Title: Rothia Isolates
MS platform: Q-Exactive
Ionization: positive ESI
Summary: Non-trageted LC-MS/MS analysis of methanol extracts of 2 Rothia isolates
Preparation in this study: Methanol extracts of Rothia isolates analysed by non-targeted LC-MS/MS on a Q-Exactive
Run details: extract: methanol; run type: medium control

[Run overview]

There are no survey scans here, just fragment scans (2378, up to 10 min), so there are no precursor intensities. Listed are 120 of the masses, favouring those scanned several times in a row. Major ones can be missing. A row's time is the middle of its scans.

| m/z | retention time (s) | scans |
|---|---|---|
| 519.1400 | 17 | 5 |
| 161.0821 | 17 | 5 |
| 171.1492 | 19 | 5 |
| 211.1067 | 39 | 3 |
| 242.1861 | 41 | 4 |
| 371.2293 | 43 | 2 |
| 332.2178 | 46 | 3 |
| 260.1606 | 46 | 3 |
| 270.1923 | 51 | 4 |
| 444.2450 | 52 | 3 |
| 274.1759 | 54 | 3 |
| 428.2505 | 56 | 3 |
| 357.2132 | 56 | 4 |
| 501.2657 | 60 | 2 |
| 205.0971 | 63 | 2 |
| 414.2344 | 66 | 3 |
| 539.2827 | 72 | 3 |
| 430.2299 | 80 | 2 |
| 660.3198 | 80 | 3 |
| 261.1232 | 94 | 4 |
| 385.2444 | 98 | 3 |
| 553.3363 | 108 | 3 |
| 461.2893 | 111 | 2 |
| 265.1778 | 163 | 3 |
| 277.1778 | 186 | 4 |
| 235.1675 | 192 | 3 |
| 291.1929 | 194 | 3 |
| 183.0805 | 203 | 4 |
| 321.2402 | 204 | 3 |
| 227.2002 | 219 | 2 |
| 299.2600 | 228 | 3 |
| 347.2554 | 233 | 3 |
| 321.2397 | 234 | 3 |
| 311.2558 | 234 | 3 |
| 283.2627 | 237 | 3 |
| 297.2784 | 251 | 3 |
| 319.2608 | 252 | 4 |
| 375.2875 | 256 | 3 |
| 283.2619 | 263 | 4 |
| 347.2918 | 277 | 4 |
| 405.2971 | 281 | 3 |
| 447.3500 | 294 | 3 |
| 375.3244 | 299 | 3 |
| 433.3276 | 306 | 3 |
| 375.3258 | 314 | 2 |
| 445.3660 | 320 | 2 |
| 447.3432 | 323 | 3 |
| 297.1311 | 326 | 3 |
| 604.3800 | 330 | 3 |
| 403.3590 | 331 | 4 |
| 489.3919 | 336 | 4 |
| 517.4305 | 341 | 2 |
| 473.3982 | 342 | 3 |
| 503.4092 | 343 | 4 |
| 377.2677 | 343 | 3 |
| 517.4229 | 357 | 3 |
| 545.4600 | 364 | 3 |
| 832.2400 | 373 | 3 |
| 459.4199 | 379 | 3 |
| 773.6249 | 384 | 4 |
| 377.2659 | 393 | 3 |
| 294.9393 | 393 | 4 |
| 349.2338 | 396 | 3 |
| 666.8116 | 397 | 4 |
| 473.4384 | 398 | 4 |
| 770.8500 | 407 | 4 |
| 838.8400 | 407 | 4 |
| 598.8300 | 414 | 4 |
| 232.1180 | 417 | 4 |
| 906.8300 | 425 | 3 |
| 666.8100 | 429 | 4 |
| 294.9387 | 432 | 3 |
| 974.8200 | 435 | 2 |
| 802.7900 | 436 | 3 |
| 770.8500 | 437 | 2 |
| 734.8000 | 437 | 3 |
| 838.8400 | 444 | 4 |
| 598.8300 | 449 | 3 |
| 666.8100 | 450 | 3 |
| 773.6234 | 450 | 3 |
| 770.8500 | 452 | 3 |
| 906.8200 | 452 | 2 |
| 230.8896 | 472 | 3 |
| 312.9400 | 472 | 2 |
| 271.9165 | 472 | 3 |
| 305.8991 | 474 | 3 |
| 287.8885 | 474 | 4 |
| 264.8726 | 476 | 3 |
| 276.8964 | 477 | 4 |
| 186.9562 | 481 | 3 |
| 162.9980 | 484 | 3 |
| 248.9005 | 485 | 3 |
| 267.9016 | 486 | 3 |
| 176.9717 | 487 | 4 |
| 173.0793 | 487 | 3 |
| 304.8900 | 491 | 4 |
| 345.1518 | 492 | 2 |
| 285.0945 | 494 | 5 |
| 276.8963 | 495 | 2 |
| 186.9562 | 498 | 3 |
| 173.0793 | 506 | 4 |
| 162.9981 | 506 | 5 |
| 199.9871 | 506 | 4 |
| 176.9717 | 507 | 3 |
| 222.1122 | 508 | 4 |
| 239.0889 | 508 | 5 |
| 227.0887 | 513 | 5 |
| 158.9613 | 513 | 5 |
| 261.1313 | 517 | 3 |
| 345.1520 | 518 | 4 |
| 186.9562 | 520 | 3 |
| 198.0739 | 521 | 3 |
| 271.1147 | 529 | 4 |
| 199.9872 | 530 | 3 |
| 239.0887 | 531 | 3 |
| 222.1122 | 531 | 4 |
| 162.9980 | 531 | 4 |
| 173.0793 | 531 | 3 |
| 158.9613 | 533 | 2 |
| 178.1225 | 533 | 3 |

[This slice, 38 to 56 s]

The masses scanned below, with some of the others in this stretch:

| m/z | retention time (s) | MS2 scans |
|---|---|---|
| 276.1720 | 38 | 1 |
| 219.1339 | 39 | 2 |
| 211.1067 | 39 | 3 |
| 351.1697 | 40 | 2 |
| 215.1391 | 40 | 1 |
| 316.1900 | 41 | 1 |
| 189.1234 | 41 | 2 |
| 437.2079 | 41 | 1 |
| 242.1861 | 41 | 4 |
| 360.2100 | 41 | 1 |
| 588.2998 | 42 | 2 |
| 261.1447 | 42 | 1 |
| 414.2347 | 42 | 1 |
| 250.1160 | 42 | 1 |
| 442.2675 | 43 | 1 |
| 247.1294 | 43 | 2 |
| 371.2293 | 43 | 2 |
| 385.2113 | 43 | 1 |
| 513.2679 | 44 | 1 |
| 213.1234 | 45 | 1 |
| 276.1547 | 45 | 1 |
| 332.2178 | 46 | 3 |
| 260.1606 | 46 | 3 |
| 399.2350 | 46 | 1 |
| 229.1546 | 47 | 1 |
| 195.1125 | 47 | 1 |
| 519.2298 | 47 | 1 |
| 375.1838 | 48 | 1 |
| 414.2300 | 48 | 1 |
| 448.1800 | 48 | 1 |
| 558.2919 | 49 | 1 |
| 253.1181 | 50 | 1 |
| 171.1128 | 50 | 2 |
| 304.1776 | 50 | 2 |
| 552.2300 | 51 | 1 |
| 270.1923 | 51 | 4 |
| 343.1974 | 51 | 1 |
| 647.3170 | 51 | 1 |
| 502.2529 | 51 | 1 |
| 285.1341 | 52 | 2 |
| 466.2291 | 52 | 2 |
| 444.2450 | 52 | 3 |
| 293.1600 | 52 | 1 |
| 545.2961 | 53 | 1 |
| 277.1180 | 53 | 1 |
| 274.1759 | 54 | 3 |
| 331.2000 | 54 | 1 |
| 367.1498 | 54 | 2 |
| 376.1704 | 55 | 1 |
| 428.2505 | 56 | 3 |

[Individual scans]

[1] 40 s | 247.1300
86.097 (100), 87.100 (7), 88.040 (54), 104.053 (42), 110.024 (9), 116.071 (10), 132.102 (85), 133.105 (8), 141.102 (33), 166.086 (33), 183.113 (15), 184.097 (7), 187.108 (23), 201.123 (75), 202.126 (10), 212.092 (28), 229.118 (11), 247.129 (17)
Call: Ion C10H19N2O5+, likely [M+H]+ of C10H18N2O5; structure open. Confidence 0.98. Class: Carboxylic acids and derivatives.
Annotated peaks: 247.129 precursor | 229.118 C10H17N2O4+ (loss of H2O) | 212.092 C10H14NO4+ (loss of H2O + NH3) | 201.123 C9H17N2O3+ (loss of CH2O2) | 187.108 C8H15N2O3+ (loss of C2H4O2) | 184.097 C9H14NO3+ (loss of CH5NO2) | 183.113 C9H15N2O2+ (loss of CH2O2 + H2O) | 166.086 C9H12NO2+ | 141.102 C7H13N2O+ | 132.102 C6H14NO2+ | 116.071 C5H10NO2+ | 110.024 C5H4NO2+ | 88.040 C3H6NO2+ | 86.097 C5H12N+

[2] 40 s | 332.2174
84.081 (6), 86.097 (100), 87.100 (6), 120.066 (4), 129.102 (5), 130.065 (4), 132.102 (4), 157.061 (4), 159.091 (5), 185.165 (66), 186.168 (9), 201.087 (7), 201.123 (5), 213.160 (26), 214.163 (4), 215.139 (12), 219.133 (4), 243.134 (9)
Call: Tentatively Leu-Val-Thr, CC(C)CC(N)C(=O)NC(C(=O)NC(C(=O)O)C(C)O)C(C)C or a related isomer (C15H29N3O5, [M+H]+). Confidence 0.50. Class: Polypeptides.
Annotated peaks: 243.134 C11H19N2O4+ (loss of C4H11NO) | 219.133 C9H19N2O4+ | 215.139 C10H19N2O3+ | 213.160 C11H21N2O2+ | 201.123 C9H17N2O3+ | 201.087 C8H13N2O4+ | 185.165 C10H21N2O+ | 159.091 C10H11N2+ | 129.102 C6H13N2O+ | 86.097 C5H12N+ | 84.081 C5H10N+
Possible structures for C15H29N3O5 [M+H]+ (probability): Leu-Val-Thr, CC(C)CC(N)C(=O)NC(C(=O)NC(C(=O)O)C(C)O)C(C)C: 0.09 | Val-Leu-Thr, CC(C)CC(NC(=O)C(N)C(C)C)C(=O)NC(C(=O)O)C(C)O: 0.05 | Ile-Val-Thr, CCC(C)C(N)C(=O)NC(C(=O)NC(C(=O)O)C(C)O)C(C)C: 0.04 | not listed: 0.82

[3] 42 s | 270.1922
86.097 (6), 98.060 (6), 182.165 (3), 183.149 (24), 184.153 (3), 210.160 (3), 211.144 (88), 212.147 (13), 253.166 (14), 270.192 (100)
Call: Tentatively cyclo(L-Leu-Arg), CC(C)CC1NC(=O)C(CCCNC(=N)N)NC1=O or a related isomer (C12H23N5O2, [M+H]+). Confidence 0.51.
Annotated peaks: 270.192 precursor | 253.166 C12H21N4O2+ (loss of NH3) | 211.144 C11H19N2O2+ (loss of CH5N3) | 183.149 C10H19N2O+ (loss of C2H5N3O) | 98.060 C5H8NO+ | 86.097 C5H12N+
Possible structures for C12H23N5O2 [M+H]+ (probability): cyclo(L-Leu-Arg), CC(C)CC1NC(=O)C(CCCNC(=N)N)NC1=O: 0.36 | CCC(C)C1NC(=O)C(CCCNC(=N)N)NC1=O (in silico): 0.08 | not listed: 0.56

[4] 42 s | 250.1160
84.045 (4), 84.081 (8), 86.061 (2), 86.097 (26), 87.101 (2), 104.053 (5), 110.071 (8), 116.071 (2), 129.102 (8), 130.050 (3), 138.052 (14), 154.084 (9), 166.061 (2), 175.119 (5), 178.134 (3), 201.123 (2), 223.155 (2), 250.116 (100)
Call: The ion is C10H17N3NaO3+. Confidence 0.96. Class: Carboxylic acids and derivatives. This ion alone may not settle the call.
Annotated peaks: 250.116 precursor | 201.123 C9H17N2O3+ (loss of CNNa) | 166.061 C7H8N3O2+ | 154.084 C6H13NNaO2+ (loss of C4H4N2O) | 138.052 C5H9NNaO2+ | 130.050 C5H8NO3+ | 129.102 C6H13N2O+ | 116.071 C5H10NO2+ | 110.071 C5H8N3+ | 86.097 C5H12N+ | 86.061 C4H8NO+ | 84.081 C5H10N+ | 84.045 C4H6NO+

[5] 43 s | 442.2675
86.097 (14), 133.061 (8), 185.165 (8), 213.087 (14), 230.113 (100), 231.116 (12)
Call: Ion C20H36N5O6+, likely [M+H]+ of C20H35N5O6; structure open. Confidence 0.98.
Annotated peaks: 230.113 C9H16N3O4+ | 213.087 C9H13N2O4+ | 185.165 C10H21N2O+ | 133.061 C4H9N2O3+ | 86.097 C5H12N+
Possible structures for C20H35N5O6 [M+H]+ (probability): CCC(C)C(N)C(=O)NC(C(=O)N1CCCC1C(=O)NC(CC(N)=O)C(=O)O)C(C)C (in silico): 0.10 | CC(C)CC(N)C(=O)NC(C(=O)N1CCCC1C(=O)NC(CC(N)=O)C(=O)O)C(C)C (in silico): 0.07 | not listed: 0.83

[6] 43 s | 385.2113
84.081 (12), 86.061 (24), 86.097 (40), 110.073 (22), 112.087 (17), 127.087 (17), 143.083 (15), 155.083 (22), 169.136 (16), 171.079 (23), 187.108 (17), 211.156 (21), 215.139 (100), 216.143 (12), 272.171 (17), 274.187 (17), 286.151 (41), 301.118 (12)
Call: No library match. No formula scored well. Low-mass fragments fit 127.087 C6H11N2O+, 112.087 C5H10N3+, 86.097 C5H12N+, 86.061 C4H8NO+, 84.081 C5H10N+.

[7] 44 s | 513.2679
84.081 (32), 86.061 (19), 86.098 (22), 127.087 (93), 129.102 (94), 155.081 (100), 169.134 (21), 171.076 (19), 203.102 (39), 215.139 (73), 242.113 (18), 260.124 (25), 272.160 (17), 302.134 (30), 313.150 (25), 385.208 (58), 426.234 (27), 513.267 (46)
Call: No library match. No formula scored well. Low-mass fragments fit 171.076 C7H11N2O3+, 169.134 C9H17N2O+, 155.081 C7H11N2O2+, 129.102 C6H13N2O+, 127.087 C6H11N2O+, 86.061 C4H8NO+, 84.081 C5H10N+.

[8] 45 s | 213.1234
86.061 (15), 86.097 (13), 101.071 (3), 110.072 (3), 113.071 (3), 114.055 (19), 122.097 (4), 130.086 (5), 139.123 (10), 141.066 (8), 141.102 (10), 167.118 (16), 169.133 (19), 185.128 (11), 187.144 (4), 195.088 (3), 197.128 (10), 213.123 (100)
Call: Ion C10H17N2O3+, likely [M+H]+ of C10H16N2O3; structure open. Confidence 0.82. Class: Carboxylic acids and derivatives.
Annotated peaks: 213.123 precursor | 185.128 C9H17N2O2+ (loss of CO) | 169.133 C9H17N2O+ (loss of CO2) | 167.118 C9H15N2O+ (loss of CH2O2) | 141.102 C7H13N2O+ (loss of C3H4O2) | 141.066 C6H9N2O2+ (loss of C4H8O) | 139.123 C8H15N2+ (loss of C2H2O3) | 130.086 C6H12NO2+ (loss of C4H5NO) | 122.097 C8H12N+ (loss of C2H5NO3) | 114.055 C5H8NO2+ (loss of C5H9NO) | 113.071 C5H9N2O+ | 101.071 C4H9N2O+ | 86.097 C5H12N+ | 86.061 C4H8NO+

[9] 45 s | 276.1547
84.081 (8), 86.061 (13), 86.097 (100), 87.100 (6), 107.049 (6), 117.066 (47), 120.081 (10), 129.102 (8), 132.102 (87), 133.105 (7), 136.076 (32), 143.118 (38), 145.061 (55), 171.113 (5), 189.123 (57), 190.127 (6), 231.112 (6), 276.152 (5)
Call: Ion C11H22N3O5+, likely [M+H]+ of C11H21N3O5; structure open. Confidence 0.97. Class: Carboxylic acids and derivatives.
Annotated peaks: 276.152 precursor | 189.123 C8H17N2O3+ (loss of C3H5NO2) | 171.113 C8H15N2O2+ | 145.061 C5H9N2O3+ | 143.118 C7H15N2O+ | 136.076 C8H10NO+ | 132.102 C6H14NO2+ | 129.102 C6H13N2O+ | 120.081 C8H10N+ | 117.066 C4H9N2O2+ | 107.049 C7H7O+ | 86.097 C5H12N+ | 86.061 C4H8NO+ | 84.081 C5H10N+
Possible structures for C11H21N3O5 [M+H]+ (probability): Ser-Gly-Leu, CC(C)CC(NC(=O)CNC(=O)C(N)CO)C(=O)O: 0.45 | Ser-Gly-Ile, CCC(C)C(NC(=O)CNC(=O)C(N)CO)C(=O)O: 0.05 | not listed: 0.50

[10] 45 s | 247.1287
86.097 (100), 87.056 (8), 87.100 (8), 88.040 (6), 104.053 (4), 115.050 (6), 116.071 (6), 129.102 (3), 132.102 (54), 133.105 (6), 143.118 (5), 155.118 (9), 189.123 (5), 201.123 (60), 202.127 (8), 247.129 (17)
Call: Ion C10H19N2O5+, likely [M+H]+ of C10H18N2O5; structure open. Confidence 0.95.
Annotated peaks: 247.129 precursor | 201.123 C9H17N2O3+ (loss of CH2O2) | 189.123 C8H17N2O3+ (loss of C2H2O2) | 155.118 C8H15N2O+ (loss of C2H4O4) | 143.118 C7H15N2O+ | 132.102 C6H14NO2+ | 116.071 C5H10NO2+ | 115.050 C4H7N2O2+ | 88.040 C3H6NO2+ | 87.056 C3H7N2O+ | 86.097 C5H12N+

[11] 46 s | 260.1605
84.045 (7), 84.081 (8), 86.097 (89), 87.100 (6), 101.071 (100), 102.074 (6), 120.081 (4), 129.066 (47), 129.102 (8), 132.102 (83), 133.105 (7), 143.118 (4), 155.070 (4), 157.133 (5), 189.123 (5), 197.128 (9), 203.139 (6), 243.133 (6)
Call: The ion is C11H22N3O4+. Confidence 1.00.
Annotated peaks: 243.133 C11H19N2O4+ (loss of NH3) | 203.139 C9H19N2O3+ (loss of C2H3NO) | 197.128 C10H17N2O2+ (loss of CH5NO2) | 189.123 C8H17N2O3+ (loss of C3H5NO) | 157.133 C8H17N2O+ | 155.070 C8H11O3+ | 143.118 C7H15N2O+ | 132.102 C6H14NO2+ | 129.102 C6H13N2O+ | 129.066 C5H9N2O2+ | 101.071 C4H9N2O+ | 86.097 C5H12N+ | 84.081 C5H10N+ | 84.045 C4H6NO+

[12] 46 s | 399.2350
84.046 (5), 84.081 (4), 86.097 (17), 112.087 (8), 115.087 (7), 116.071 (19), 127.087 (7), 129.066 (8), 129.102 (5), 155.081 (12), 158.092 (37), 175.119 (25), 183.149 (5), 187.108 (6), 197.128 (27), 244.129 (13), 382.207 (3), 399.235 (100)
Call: Ion C17H31N6O5+, likely [M+H]+ of C17H30N6O5; structure open. Confidence 0.92. Class: Polypeptides.
Annotated peaks: 399.235 precursor | 382.207 C17H28N5O5+ (loss of NH3) | 244.129 C10H18N3O4+ | 197.128 C10H17N2O2+ | 187.108 C8H15N2O3+ | 183.149 C10H19N2O+ | 175.119 C6H15N4O2+ | 158.092 C6H12N3O2+ | 155.081 C7H11N2O2+ | 129.102 C6H13N2O+ | 129.066 C5H9N2O2+ | 127.087 C6H11N2O+ | 116.071 C5H10NO2+ | 115.087 C5H11N2O+ | 112.087 C5H10N3+ | 86.097 C5H12N+ | 84.081 C5H10N+
Possible structures for C17H30N6O5 [M+H]+ (probability): CC(C)CC(NC(=O)C1CCC(=O)N1)C(=O)NC(CCCN=C(N)N)C(=O)O: 0.13 | Pyroglutamylisoleucylarginine, CCC(C)C(NC(=O)C1CCC(=O)N1)C(=O)NC(CCCN=C(N)N)C(=O)O: 0.08 | not listed: 0.79

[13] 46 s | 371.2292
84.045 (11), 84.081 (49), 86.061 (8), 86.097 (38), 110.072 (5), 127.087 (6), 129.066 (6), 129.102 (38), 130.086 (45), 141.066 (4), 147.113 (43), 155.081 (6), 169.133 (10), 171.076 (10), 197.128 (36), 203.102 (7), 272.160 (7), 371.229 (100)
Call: The ion is C17H31N4O5+. Confidence 1.00. Class: Polypeptides.
Annotated peaks: 371.229 precursor | 272.160 C12H22N3O4+ (loss of C5H9NO) | 203.102 C8H15N2O4+ | 197.128 C10H17N2O2+ | 171.076 C7H11N2O3+ | 169.133 C9H17N2O+ | 155.081 C7H11N2O2+ | 147.113 C6H15N2O2+ | 141.066 C6H9N2O2+ | 130.086 C6H12NO2+ | 129.102 C6H13N2O+ | 129.066 C5H9N2O2+ | 127.087 C6H11N2O+ | 110.072 C5H8N3+ | 86.097 C5H12N+ | 86.061 C4H8NO+ | 84.081 C5H10N+ | 84.045 C4H6NO+
Possible structures (probability): Pyroglutamylisoleucyllysine, CCC(C)C(NC(=O)C1CCC(=O)N1)C(=O)NC(CCCCN)C(=O)O as [M+H]+: 0.21 | PyroGlu-Leu-Lys, CC(C)CC(NC(=O)C1CCC(=O)N1)C(=O)NC(CCCCN)C(=O)O as [M+H]+: 0.07 | glutamylisoleucyllysine, CCC(C)C(NC(=O)C(N)CCC(=O)O)C(=O)NC(CCCCN)C(=O)O as [M+H-H2O]+: 0.04 | glutamylleucyllysine, CC(C)CC(NC(=O)C(N)CCC(=O)O)C(=O)NC(CCCCN)C(=O)O as [M+H-H2O]+: 0.04 | not listed: 0.64

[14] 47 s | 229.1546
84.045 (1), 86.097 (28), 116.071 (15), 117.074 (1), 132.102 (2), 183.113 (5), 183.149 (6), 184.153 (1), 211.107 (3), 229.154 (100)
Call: The ion is C11H21N2O3+. Confidence 1.00. Class: Carboxylic acids and derivatives. May be an in-source fragment.
Annotated peaks: 229.154 precursor | 183.149 C10H19N2O+ (loss of CH2O2) | 183.113 C9H15N2O2+ (loss of C2H6O) | 132.102 C6H14NO2+ (loss of C5H7NO) | 116.071 C5H10NO2+ | 86.097 C5H12N+ | 84.045 C4H6NO+

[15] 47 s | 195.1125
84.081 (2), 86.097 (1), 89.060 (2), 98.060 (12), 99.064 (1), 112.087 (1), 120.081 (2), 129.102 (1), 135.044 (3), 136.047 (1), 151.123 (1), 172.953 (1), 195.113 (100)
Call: The ion is C10H15N2O2+. Confidence 1.00.
Annotated peaks: 195.113 precursor | 151.123 C9H15N2+ (loss of CO2) | 135.044 C8H7O2+ (loss of C2H8N2) | 129.102 C6H13N2O+ (loss of C4H2O) | 120.081 C8H10N+ (loss of C2H5NO2) | 98.060 C5H8NO+ (loss of C5H7NO) | 86.097 C5H12N+ | 84.081 C5H10N+

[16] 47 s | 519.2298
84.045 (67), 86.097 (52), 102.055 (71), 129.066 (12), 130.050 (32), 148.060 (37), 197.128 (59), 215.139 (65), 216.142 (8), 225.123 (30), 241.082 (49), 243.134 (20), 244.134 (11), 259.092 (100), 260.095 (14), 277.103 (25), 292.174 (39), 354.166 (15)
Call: Ion C21H35N4O11+, likely [M+H]+ of C21H34N4O11; structure open. Confidence 0.99. Class: Polypeptides.
Annotated peaks: 354.166 C16H24N3O6+ | 277.103 C10H17N2O7+ | 259.092 C10H15N2O6+ | 244.134 C15H18NO2+ | 243.134 C11H19N2O4+ | 241.082 C10H13N2O5+ | 225.123 C11H17N2O3+ | 215.139 C10H19N2O3+ | 197.128 C10H17N2O2+ | 148.060 C5H10NO4+ | 130.050 C5H8NO3+ | 129.066 C5H9N2O2+ | 102.055 C4H8NO2+ | 86.097 C5H12N+ | 84.045 C4H6NO+
Possible structures for C21H34N4O11 [M+H]+ (probability): CC(C)CC(NC(=O)C(N)CCC(=O)O)C(=O)NC(CCC(=O)O)C(=O)NC(CCC(=O)O)C(=O)O (in silico): 0.15 | not listed: 0.85

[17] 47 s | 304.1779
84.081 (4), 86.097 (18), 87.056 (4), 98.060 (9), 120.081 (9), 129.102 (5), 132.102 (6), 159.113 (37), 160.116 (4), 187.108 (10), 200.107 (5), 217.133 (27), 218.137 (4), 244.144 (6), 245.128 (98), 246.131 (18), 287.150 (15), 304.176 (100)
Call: Likely N=C(N)NCCCC1NC(=O)C(Cc2ccccc2)NC1=O or a close isomer (C15H21N5O2, [M+H]+). Confidence 0.74. Class: Carboxylic acids and derivatives.
Annotated peaks: 304.176 precursor | 287.150 C15H19N4O2+ (loss of NH3) | 245.128 C14H17N2O2+ (loss of CH5N3) | 244.144 C14H18N3O+ (loss of CH4N2O) | 217.133 C13H17N2O+ (loss of C2H5N3O) | 200.107 C13H14NO+ | 159.113 C7H15N2O2+ | 132.102 C6H14NO2+ | 129.102 C6H13N2O+ | 120.081 C8H10N+ | 98.060 C5H8NO+ | 86.097 C5H12N+ | 84.081 C5H10N+

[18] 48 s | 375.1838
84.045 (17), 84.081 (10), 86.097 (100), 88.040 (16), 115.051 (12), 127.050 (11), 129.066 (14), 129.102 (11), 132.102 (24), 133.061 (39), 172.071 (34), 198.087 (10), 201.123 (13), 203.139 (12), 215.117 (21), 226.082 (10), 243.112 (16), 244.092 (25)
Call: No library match. No formula scored well. Low-mass fragments fit 172.071 C6H10N3O3+, 132.102 C6H14NO2+, 129.102 C6H13N2O+, 129.066 C5H9N2O2+, 127.050 C5H7N2O2+, 115.051 C4H7N2O2+, 88.040 C3H6NO2+, 86.097 C5H12N+, 84.081 C5H10N+, 84.045 C4H6NO+.

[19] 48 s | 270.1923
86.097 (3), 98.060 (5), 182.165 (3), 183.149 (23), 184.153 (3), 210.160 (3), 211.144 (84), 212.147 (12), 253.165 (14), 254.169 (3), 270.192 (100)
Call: Tentatively cyclo(L-Leu-Arg), CC(C)CC1NC(=O)C(CCCNC(=N)N)NC1=O or a related isomer (C12H23N5O2, [M+H]+). Confidence 0.51. Class: Carboxylic acids and derivatives.
Annotated peaks: 270.192 precursor | 253.165 C12H21N4O2+ (loss of NH3) | 211.144 C11H19N2O2+ (loss of CH5N3) | 183.149 C10H19N2O+ (loss of C2H5N3O) | 98.060 C5H8NO+
Possible structures for C12H23N5O2 [M+H]+ (probability): cyclo(L-Leu-Arg), CC(C)CC1NC(=O)C(CCCNC(=N)N)NC1=O: 0.36 | CCC(C)C1NC(=O)C(CCCNC(=N)N)NC1=O (in silico): 0.08 | not listed: 0.56

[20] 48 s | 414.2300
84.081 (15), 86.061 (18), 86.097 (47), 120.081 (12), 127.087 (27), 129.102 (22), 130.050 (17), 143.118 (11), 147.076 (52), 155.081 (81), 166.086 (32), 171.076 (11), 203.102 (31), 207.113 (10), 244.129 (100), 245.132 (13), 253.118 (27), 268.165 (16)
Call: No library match. No formula scored well. Low-mass fragments fit 171.076 C7H11N2O3+, 155.081 C7H11N2O2+, 147.076 C5H11N2O3+, 143.118 C7H15N2O+, 130.050 C5H8NO3+, 129.102 C6H13N2O+, 127.087 C6H11N2O+, 120.081 C8H10N+, 86.097 C5H12N+, 86.061 C4H8NO+, 84.081 C5H10N+.

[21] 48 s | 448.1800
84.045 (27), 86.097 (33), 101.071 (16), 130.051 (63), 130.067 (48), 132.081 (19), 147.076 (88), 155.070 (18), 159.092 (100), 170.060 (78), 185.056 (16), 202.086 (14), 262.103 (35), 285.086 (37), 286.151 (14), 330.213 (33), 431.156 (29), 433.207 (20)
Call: Tentatively NC(=O)CCC(NC(=O)C(CC(=O)O)NC(=O)C(N)Cc1c[nH]c2ccccc12)C(=O)O or a related isomer (C20H25N5O7, [M+H]+). Confidence 0.69.
Annotated peaks: 431.156 C20H23N4O7+ (loss of NH3) | 286.151 C11H20N5O4+ | 285.086 C15H13N2O4+ | 262.103 C9H16N3O6+ | 202.086 C12H12NO2+ | 185.056 C7H9N2O4+ | 170.060 C11H8NO+ | 159.092 C10H11N2+ | 155.070 C8H11O3+ | 147.076 C5H11N2O3+ | 132.081 C9H10N+ | 101.071 C4H9N2O+ | 86.097 C5H12N+ | 84.045 C4H6NO+

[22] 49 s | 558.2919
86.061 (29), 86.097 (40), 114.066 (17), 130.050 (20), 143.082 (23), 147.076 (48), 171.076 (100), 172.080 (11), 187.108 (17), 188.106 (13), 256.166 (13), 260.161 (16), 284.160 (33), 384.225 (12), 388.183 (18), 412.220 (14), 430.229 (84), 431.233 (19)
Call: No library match. Candidate ion formulas, none certain: C28H40N5O7+ 0.17. Low-mass fragments fit 171.076 C7H11N2O3+, 147.076 C5H11N2O3+, 143.082 C6H11N2O2+, 130.050 C5H8NO3+, 114.066 C4H8N3O+, 86.097 C5H12N+, 86.061 C4H8NO+.

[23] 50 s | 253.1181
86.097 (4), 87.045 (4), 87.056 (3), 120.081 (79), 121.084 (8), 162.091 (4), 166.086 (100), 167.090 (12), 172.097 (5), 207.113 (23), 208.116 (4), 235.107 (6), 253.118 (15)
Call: C12H16N2O4, [M+H]+: Ser-phe or an isomer (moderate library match). NC(CO)C(=O)NC(Cc1ccccc1)C(=O)O. Belongs to Carboxylic acids and derivatives.
Annotated peaks: 253.118 precursor | 235.107 C12H15N2O3+ (loss of H2O) | 207.113 C11H15N2O2+ (loss of CH2O2) | 166.086 C9H12NO2+ (loss of C3H5NO2) | 162.091 C10H12NO+ (loss of C2H5NO3) | 120.081 C8H10N+ | 87.056 C3H7N2O+ | 86.097 C5H12N+

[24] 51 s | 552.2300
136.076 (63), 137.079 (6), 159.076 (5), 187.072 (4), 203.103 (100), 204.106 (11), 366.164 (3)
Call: Tentatively CC(NC(=O)C(N)CC(=O)O)C(=O)NC(Cc1ccc(O)cc1)C(=O)N1CCCC1C(=O)NC(CO)C(=O)O or a related isomer (C24H33N5O10, [M+H]+). Confidence 0.55. Class: Polypeptides.
Annotated peaks: 203.103 C8H15N2O4+ | 159.076 C6H11N2O3+ | 136.076 C8H10NO+

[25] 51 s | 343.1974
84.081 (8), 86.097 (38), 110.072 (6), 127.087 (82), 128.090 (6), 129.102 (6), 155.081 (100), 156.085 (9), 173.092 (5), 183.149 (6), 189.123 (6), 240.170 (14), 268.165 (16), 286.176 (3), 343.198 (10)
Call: Ion C15H27N4O5+, likely [M+H]+ of C15H26N4O5; structure open. Confidence 0.97. Class: Polypeptides.
Annotated peaks: 343.198 precursor | 268.165 C13H22N3O3+ (loss of C2H5NO2) | 240.170 C12H22N3O2+ | 189.123 C8H17N2O3+ | 183.149 C10H19N2O+ | 173.092 C7H13N2O3+ | 155.081 C7H11N2O2+ | 129.102 C6H13N2O+ | 127.087 C6H11N2O+ | 110.072 C5H8N3+ | 86.097 C5H12N+ | 84.081 C5H10N+
Possible structures for C15H26N4O5 [M+H]+ (probability): CC(C)CC(NC(=O)C1CCCN1C(=O)CN)C(=O)NCC(=O)O (in silico): 0.11 | not listed: 0.89

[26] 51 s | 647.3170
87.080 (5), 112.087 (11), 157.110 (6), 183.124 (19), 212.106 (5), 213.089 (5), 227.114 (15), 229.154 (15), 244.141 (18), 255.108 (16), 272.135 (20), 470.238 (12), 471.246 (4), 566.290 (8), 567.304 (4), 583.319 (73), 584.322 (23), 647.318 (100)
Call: Tentative composition C26H47N8O9S+. Confidence 0.87.
Annotated peaks: 647.318 precursor | 583.319 C25H43N8O8+ (loss of CH4OS) | 471.246 C21H35N4O8+ | 272.135 C10H18N5O4+ | 244.141 C9H18N5O3+ | 229.154 C11H21N2O3+ | 227.114 C9H15N4O3+ | 183.124 C8H15N4O+ | 112.087 C5H10N3+ | 87.080 C5H11O+

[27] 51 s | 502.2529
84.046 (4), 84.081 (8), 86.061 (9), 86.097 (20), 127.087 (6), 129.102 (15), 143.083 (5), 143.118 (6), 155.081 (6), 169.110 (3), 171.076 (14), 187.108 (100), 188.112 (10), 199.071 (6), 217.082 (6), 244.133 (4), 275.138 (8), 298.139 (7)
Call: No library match. No formula scored well. Low-mass fragments fit 171.076 C7H11N2O3+, 155.081 C7H11N2O2+, 143.118 C7H15N2O+, 129.102 C6H13N2O+, 127.087 C6H11N2O+, 86.097 C5H12N+, 86.061 C4H8NO+, 84.081 C5H10N+.

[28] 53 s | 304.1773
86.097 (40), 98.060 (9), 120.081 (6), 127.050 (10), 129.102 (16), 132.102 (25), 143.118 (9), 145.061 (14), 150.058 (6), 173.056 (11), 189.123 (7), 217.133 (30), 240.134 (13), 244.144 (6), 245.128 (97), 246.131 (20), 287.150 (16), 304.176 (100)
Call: Likely N=C(N)NCCCC1NC(=O)C(Cc2ccccc2)NC1=O or a close isomer (C15H21N5O2, [M+H]+). Confidence 0.71. Class: Carboxylic acids and derivatives.
Annotated peaks: 304.176 precursor | 287.150 C15H19N4O2+ (loss of NH3) | 245.128 C14H17N2O2+ (loss of CH5N3) | 244.144 C14H18N3O+ (loss of CH4N2O) | 217.133 C13H17N2O+ (loss of C2H5N3O) | 143.118 C7H15N2O+ | 132.102 C6H14NO2+ | 129.102 C6H13N2O+ | 127.050 C5H7N2O2+ | 120.081 C8H10N+ | 98.060 C5H8NO+ | 86.097 C5H12N+

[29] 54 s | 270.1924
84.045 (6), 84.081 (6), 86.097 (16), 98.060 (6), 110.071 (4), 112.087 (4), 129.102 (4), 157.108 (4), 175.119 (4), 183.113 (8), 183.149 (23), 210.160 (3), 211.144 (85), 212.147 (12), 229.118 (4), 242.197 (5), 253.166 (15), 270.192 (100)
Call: Tentatively cyclo(L-Leu-Arg), CC(C)CC1NC(=O)C(CCCNC(=N)N)NC1=O or a related isomer (C12H23N5O2, [M+H]+). Confidence 0.50. Class: Carboxylic acids and derivatives.
Annotated peaks: 270.192 precursor | 253.166 C12H21N4O2+ (loss of NH3) | 242.197 C11H24N5O+ (loss of CO) | 211.144 C11H19N2O2+ (loss of CH5N3) | 210.160 C11H20N3O+ (loss of CH4N2O) | 183.149 C10H19N2O+ (loss of C2H5N3O) | 183.113 C9H15N2O2+ (loss of C3H9N3) | 175.119 C6H15N4O2+ (loss of C6H9N) | 157.108 C6H13N4O+ | 129.102 C6H13N2O+ | 112.087 C5H10N3+ | 110.071 C5H8N3+ | 98.060 C5H8NO+ | 86.097 C5H12N+ | 84.081 C5H10N+ | 84.045 C4H6NO+
Possible structures for C12H23N5O2 [M+H]+ (probability): cyclo(L-Leu-Arg), CC(C)CC1NC(=O)C(CCCNC(=N)N)NC1=O: 0.36 | CCC(C)C1NC(=O)C(CCCNC(=N)N)NC1=O (in silico): 0.08 | not listed: 0.56

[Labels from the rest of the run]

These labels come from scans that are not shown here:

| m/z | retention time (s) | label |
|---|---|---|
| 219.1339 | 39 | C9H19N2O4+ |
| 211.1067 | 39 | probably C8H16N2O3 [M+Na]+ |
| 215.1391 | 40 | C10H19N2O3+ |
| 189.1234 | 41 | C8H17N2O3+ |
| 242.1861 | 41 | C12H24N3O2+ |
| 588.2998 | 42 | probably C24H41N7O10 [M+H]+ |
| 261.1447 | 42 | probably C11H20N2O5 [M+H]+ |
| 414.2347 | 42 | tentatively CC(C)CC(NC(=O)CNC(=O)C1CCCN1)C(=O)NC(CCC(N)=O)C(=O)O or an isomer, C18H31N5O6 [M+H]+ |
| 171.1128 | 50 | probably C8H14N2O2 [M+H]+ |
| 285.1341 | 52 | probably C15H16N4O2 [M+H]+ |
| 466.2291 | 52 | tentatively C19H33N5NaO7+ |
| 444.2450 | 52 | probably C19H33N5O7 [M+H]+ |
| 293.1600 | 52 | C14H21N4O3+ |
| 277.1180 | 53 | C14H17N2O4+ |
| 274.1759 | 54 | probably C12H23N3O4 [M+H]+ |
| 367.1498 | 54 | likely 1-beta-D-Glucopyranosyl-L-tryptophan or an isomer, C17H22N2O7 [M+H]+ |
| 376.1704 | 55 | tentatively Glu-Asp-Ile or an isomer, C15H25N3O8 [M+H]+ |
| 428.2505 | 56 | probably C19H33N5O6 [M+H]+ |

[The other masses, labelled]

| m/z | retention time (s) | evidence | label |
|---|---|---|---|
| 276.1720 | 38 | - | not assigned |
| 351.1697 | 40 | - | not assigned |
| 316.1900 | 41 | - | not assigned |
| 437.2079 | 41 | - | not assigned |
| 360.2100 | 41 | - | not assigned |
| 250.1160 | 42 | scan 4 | probably C10H17N3NaO3+ |
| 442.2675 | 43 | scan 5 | probably C20H35N5O6 [M+H]+ |
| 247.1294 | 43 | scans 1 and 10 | probably C10H18N2O5 [M+H]+ |
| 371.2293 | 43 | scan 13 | C17H31N4O5+ |
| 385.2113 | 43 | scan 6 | not assigned |
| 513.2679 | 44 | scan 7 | not assigned |
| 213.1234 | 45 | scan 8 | probably C10H16N2O3 [M+H]+ |
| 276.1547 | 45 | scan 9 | probably C11H21N3O5 [M+H]+ |
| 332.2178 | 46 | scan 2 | tentatively Leu-Val-Thr or an isomer, C15H29N3O5 [M+H]+ |
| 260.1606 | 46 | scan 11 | C11H22N3O4+ |
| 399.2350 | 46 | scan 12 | probably C17H30N6O5 [M+H]+ |
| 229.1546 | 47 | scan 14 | C11H21N2O3+ |
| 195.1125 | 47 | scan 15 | C10H15N2O2+ |
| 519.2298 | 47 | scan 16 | probably C21H34N4O11 [M+H]+ |
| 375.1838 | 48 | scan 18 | not assigned |
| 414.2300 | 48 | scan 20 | not assigned |
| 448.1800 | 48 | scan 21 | tentatively NC(=O)CCC(NC(=O)C(CC(=O)O)NC(=O)C(N)Cc1c[nH]c2ccccc12)C(=O)O or an isomer, C20H25N5O7 [M+H]+ |
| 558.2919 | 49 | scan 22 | not assigned |
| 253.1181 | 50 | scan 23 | tentatively Ser-phe or an isomer, C12H16N2O4 [M+H]+ |
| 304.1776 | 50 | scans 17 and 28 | likely N=C(N)NCCCC1NC(=O)C(Cc2ccccc2)NC1=O or an isomer, C15H21N5O2 [M+H]+ |
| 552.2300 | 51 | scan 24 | tentatively CC(NC(=O)C(N)CC(=O)O)C(=O)NC(Cc1ccc(O)cc1)C(=O)N1CCCC1C(=O)NC(CO)C(=O)O or an isomer, C24H33N5O10 [M+H]+ |
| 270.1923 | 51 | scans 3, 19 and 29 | tentatively cyclo(L-Leu-Arg) or an isomer, C12H23N5O2 [M+H]+ |
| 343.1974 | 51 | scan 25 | probably C15H26N4O5 [M+H]+ |
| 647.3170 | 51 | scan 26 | tentatively C26H47N8O9S+ |
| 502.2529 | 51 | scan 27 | not assigned |
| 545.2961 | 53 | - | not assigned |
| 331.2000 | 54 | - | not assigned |